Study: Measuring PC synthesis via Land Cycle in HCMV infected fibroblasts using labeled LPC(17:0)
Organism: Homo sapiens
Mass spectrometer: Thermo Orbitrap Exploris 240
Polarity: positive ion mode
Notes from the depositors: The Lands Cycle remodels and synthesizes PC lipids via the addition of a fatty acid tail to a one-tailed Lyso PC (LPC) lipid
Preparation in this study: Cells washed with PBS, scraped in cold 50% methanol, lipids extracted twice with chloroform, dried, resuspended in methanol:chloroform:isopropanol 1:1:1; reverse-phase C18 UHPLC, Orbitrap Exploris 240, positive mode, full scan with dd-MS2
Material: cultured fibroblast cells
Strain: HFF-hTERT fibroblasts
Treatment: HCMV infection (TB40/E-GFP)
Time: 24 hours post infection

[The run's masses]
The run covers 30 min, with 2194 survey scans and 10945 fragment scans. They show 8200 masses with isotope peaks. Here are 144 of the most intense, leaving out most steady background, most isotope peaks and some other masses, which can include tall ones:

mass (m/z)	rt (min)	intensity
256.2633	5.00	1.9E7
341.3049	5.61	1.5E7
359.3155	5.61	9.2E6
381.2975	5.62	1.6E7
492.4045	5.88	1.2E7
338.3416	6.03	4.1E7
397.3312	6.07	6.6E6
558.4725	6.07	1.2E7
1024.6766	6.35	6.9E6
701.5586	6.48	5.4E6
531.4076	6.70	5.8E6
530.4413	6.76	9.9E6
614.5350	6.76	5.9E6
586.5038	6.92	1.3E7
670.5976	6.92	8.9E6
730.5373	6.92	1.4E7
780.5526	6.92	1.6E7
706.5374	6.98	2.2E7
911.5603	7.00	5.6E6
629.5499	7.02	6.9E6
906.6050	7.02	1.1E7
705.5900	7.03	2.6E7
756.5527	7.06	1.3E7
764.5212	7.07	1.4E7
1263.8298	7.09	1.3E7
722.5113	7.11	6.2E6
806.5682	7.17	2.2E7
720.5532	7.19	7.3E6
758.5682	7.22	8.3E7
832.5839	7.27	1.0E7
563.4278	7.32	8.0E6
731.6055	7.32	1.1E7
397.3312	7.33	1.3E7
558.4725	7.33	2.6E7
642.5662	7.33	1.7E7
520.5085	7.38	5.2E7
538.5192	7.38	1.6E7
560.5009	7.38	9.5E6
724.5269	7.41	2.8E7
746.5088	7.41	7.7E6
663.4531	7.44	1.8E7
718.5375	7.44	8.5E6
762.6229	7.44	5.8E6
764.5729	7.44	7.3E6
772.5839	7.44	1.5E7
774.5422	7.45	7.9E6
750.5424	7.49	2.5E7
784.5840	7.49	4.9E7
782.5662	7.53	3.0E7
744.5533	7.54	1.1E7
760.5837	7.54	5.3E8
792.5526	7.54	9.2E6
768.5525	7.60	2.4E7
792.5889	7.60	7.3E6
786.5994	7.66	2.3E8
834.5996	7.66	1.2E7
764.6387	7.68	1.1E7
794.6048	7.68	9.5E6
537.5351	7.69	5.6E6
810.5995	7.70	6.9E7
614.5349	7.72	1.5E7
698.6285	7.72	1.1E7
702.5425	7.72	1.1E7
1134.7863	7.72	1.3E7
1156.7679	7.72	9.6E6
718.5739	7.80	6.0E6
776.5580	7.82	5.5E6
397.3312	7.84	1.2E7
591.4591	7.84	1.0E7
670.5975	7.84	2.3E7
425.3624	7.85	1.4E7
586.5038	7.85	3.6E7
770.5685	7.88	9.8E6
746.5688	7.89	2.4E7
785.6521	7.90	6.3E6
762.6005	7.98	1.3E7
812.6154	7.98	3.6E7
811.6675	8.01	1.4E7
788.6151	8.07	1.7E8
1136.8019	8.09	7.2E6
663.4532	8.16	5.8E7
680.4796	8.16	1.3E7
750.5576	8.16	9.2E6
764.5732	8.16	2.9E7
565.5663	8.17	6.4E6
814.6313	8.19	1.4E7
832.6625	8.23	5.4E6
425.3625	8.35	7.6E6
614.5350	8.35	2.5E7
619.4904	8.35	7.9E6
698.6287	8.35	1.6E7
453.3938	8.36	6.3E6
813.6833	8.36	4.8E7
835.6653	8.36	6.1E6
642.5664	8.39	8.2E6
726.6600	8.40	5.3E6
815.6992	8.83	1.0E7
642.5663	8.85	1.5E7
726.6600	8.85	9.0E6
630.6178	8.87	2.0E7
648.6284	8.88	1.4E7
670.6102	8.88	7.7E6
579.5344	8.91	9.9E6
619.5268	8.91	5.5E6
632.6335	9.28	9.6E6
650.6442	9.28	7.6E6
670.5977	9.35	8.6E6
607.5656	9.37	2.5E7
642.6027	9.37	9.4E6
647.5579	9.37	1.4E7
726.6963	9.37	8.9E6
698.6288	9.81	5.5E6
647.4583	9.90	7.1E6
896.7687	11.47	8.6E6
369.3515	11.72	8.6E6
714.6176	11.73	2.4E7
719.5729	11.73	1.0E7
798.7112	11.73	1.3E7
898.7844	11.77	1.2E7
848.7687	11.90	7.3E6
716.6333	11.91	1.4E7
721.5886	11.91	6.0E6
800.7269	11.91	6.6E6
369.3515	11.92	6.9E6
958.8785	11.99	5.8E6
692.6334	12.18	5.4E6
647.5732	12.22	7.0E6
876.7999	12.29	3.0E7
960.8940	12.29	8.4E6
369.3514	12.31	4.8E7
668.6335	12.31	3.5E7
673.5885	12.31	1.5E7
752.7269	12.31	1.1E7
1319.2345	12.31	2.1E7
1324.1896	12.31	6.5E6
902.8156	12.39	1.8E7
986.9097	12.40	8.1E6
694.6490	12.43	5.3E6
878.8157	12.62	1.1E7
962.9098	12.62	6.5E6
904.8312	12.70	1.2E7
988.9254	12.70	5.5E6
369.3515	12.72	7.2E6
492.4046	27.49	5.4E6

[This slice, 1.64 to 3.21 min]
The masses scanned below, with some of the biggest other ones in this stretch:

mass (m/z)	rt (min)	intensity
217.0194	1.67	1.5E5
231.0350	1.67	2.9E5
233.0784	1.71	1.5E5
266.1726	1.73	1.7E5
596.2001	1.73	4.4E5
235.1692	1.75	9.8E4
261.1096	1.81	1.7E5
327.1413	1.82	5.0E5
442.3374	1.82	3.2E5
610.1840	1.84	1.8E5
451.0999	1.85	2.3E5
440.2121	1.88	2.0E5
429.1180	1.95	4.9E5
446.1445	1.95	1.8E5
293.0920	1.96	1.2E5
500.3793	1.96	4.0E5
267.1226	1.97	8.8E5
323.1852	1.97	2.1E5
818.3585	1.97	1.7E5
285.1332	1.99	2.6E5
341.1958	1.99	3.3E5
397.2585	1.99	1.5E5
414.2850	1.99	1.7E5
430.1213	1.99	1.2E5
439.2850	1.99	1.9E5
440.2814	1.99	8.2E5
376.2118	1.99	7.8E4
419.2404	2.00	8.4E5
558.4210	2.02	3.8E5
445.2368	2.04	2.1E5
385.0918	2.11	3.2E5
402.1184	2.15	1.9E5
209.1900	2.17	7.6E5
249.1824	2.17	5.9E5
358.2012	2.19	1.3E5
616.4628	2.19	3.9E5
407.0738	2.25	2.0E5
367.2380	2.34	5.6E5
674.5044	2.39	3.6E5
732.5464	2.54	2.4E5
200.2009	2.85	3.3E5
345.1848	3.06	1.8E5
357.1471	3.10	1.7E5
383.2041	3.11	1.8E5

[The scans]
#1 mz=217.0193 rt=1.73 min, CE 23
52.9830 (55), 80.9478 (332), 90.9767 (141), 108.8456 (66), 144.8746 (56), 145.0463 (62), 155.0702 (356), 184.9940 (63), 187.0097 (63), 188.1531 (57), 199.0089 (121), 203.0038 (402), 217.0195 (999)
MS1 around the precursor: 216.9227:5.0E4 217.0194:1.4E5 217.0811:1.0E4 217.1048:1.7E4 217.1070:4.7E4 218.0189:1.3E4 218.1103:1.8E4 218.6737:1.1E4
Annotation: Losses from the precursor: H2O to 199.0089, CH2O to 187.0097, CH4O to 184.9940.

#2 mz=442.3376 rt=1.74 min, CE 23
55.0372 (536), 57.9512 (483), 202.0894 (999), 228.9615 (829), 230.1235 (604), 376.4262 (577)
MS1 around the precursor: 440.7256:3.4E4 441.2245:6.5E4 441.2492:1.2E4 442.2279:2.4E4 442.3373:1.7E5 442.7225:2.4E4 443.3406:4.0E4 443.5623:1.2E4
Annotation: Ion formula probably C21H48NO8+. Another ion of the same compound would help confirm this.

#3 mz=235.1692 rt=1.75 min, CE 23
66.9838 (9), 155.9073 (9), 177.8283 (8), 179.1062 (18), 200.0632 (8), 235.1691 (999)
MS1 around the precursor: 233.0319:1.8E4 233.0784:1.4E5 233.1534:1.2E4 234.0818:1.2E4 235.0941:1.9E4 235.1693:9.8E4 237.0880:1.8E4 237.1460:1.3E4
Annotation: Ion formula probably C15H23O2+.

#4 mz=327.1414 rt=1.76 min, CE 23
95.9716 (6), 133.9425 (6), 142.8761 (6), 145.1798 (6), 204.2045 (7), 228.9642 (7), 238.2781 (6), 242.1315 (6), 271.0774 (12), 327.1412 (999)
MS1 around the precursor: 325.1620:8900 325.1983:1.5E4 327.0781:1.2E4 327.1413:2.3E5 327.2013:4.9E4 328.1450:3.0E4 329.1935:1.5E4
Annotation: Ion formula C14H24NaO7+; adduct and structure open. This scan alone may not settle the call.

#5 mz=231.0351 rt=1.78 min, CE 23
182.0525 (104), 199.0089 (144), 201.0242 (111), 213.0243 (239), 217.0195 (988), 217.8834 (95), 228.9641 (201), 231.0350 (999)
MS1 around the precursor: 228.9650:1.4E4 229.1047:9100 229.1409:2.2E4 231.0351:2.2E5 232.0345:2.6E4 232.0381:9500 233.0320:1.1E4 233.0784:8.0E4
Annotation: Reads as metal adduct ion.

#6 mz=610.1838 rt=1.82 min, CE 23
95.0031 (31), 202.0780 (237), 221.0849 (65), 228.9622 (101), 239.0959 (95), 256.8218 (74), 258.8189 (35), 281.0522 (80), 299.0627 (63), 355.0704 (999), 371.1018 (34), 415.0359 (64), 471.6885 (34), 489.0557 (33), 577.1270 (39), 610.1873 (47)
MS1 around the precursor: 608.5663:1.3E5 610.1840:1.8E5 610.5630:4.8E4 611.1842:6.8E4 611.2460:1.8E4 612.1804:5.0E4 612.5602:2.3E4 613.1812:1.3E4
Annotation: Reads as siloxane background ion.

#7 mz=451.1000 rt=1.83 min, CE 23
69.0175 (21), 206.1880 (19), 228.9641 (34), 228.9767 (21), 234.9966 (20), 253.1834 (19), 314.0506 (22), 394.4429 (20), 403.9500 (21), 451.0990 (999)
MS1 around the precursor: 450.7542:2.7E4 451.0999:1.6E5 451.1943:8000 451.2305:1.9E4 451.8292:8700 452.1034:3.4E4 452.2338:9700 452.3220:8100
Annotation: Ion formula probably C22H20NaO9+. Another ion of the same compound would help confirm this.

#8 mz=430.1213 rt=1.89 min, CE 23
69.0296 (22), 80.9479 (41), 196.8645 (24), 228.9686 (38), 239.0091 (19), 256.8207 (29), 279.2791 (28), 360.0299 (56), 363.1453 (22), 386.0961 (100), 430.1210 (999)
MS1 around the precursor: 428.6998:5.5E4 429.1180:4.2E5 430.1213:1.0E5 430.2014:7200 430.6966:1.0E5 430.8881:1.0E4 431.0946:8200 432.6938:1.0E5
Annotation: Ion formula probably C22H21O9+. The selected precursor is its M+1 isotope peak. The spectrum may be mixed.

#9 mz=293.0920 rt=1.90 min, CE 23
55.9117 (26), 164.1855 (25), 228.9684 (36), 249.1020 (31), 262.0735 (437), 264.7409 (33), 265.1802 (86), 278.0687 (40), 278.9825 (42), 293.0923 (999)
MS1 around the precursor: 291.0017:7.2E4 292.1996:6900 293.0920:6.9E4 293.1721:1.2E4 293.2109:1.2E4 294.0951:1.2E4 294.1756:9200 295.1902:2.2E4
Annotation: Candidate ion formulas, none certain: C17H13N2O3+, score 0.67. The first would be C17H12N2O3 as [M+H]+.

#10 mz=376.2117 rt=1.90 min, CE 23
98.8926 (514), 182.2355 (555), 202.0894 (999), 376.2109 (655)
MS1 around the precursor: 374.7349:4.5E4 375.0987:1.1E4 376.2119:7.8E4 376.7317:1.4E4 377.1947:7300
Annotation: Ion formula probably C21H30NO5+. Another ion of the same compound would help confirm this. Much of the strong signal is not assigned to this ion.

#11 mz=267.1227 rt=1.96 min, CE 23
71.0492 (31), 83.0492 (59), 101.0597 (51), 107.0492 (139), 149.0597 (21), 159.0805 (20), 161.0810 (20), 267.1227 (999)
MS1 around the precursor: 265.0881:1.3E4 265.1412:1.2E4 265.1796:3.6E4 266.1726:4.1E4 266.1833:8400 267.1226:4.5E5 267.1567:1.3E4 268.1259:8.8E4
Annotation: Ion formula C14H19O5+; adduct and structure open.
Assigned peaks: 71.0492: C4H7O+ (C10H12O4 lost); 83.0492: C5H7O+ (C9H12O4 lost); 101.0597: C5H9O2+ (C9H10O3 lost); 107.0492: C7H7O+ (C7H12O4 lost); 149.0597: C9H9O2+ (C5H10O3 lost); 159.0805: C11H11O+ (C3H8O4 lost); 161.0810: C7H13O4+ (C7H6O lost); 267.1227: precursor

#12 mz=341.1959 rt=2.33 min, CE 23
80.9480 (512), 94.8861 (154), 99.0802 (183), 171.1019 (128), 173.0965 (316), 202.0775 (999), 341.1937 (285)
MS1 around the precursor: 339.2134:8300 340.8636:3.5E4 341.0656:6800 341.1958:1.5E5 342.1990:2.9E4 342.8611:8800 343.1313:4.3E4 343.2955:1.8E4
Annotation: Ion formula probably C18H29O6+. Another ion of the same compound would help confirm this. Much of the strong signal is not assigned to this ion.

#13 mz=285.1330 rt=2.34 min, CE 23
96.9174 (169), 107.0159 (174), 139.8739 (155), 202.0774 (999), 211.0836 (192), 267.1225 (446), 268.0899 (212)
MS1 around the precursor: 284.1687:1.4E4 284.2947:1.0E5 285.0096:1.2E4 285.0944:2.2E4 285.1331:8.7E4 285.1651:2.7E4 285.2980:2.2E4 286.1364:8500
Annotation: Ion formula C14H21O6+; adduct and structure open. This scan alone may not settle the call.

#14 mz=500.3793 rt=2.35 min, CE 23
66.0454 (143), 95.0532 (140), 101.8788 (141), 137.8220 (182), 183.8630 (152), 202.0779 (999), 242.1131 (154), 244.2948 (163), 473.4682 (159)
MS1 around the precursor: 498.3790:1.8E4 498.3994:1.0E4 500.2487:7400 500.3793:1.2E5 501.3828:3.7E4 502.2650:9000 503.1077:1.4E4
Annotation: Ion formula probably C24H54NO9+. This scan alone may not settle the call.

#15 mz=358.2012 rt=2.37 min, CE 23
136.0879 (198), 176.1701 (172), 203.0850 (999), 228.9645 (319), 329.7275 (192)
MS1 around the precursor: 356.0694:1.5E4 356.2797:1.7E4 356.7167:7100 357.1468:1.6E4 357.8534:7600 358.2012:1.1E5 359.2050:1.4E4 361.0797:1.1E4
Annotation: Ion formula probably C21H28NO4+. This scan alone may not settle the call. Much of the strong signal is not assigned to this ion.

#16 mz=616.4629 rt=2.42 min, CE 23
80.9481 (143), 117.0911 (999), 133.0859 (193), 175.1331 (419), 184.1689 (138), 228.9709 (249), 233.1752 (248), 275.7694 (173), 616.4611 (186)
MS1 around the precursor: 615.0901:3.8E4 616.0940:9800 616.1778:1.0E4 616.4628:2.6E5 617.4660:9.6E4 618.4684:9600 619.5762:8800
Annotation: [M+NH4]+ of C30H62O11; best candidate, uncertain: PPG (10), CC(O)COC(C)COC(C)COC(C)COC(C)COC(C)COC(C)COC(C)COC(C)COC(C)CO.
Assigned peaks: 117.0911: C6H13O2+; 133.0859: C6H13O3+; 175.1331: C9H19O3+; 184.1689: C11H22NO+; 233.1752: C12H25O4+; 616.4611: precursor
Possible structures for C30H62O11 [M+NH4]+ (probability): PPG (10), CC(O)COC(C)COC(C)COC(C)COC(C)COC(C)COC(C)COC(C)COC(C)COC(C)CO: 0.66; not listed: 0.34

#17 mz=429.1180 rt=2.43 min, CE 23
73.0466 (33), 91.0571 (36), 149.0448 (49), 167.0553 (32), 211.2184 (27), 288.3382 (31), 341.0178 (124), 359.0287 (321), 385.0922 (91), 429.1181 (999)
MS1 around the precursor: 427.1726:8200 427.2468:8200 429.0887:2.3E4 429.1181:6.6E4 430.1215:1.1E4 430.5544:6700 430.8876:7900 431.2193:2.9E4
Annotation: This mass peaks at the same time as that of scan 7, and the two masses fit one molecule, C22H20O9, as [M+Na]+ there and [M+H]+ here. Going by this scan only: Reads as siloxane background ion.

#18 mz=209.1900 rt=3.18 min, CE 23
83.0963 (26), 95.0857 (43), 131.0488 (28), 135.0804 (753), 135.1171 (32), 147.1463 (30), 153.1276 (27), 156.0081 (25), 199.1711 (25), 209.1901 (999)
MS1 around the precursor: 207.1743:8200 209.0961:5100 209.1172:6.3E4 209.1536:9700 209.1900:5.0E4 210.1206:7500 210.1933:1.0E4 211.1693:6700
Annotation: C14H25O+; most likely C14H24O as [M+H]+. No structure assigned. The spectrum may be mixed.

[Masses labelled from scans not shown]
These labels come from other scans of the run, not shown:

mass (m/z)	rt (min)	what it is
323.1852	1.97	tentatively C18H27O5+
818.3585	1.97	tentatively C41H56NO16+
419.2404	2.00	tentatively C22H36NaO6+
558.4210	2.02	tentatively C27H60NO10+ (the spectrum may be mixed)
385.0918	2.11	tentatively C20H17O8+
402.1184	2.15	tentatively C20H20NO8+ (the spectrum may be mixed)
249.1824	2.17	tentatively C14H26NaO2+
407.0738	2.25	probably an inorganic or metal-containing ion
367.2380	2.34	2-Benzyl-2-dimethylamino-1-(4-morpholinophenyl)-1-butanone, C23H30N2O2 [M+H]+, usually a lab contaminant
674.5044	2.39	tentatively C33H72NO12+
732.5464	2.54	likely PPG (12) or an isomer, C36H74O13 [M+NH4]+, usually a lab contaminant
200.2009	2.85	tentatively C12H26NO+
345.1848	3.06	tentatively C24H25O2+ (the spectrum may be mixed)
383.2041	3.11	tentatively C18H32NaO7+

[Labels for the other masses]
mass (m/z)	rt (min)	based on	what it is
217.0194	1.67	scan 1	unknown
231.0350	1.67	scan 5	probably a metal adduct ion
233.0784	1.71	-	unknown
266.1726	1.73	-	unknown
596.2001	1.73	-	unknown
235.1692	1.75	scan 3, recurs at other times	tentatively C15H23O2+ (perhaps background, or a peak's tail)
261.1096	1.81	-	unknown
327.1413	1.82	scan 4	probably C14H24NaO7+
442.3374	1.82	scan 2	tentatively C21H48NO8+
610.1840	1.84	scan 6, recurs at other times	probably a siloxane background ion (perhaps background, or a peak's tail)
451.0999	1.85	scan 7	tentatively C22H20NaO9+, which with 429.1180 and 446.1445 fits [M+Na]+ of C22H20O9
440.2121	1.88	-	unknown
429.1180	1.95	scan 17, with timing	probably [M+H]+ of the molecule that gives 451.0999 (tentatively C22H20O9)
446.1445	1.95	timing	probably [M+NH4]+ of the molecule that gives 451.0999 (tentatively C22H20O9)
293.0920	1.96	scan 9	unknown
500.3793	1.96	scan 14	tentatively C24H54NO9+
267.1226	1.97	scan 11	C14H19O5+
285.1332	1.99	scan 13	probably C14H21O6+
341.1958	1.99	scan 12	tentatively C18H29O6+ (the spectrum may be mixed)
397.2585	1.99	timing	probably [M+H]+ of the molecule that gives 419.2404 (tentatively C22H36O6)
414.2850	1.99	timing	probably [M+NH4]+ of the molecule that gives 419.2404 (tentatively C22H36O6)
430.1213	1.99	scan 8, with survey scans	probably an isotope peak of 429.1180
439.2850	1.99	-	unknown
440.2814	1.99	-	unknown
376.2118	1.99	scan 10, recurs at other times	tentatively C21H30NO5+ (the spectrum may be mixed) (perhaps background, or a peak's tail)
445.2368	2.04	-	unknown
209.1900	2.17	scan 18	probably C14H24O [M+H]+ (the spectrum may be mixed)
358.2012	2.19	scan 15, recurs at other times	tentatively C21H28NO4+ (the spectrum may be mixed) (perhaps background, or a peak's tail)
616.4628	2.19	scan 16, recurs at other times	tentatively PPG (10), C30H62O11 [M+NH4]+, usually a lab contaminant (perhaps background, or a peak's tail)
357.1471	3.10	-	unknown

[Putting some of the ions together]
- At 1.85 min, 3 masses probably come from one molecule, C22H20O9: 451.0999 [M+Na]+, 429.1180 [M+H]+ and 446.1445 [M+NH4]+.
- At 2.00 min, 3 masses probably come from one molecule, C22H36O6: 419.2404 [M+Na]+, 397.2585 [M+H]+ and 414.2850 [M+NH4]+.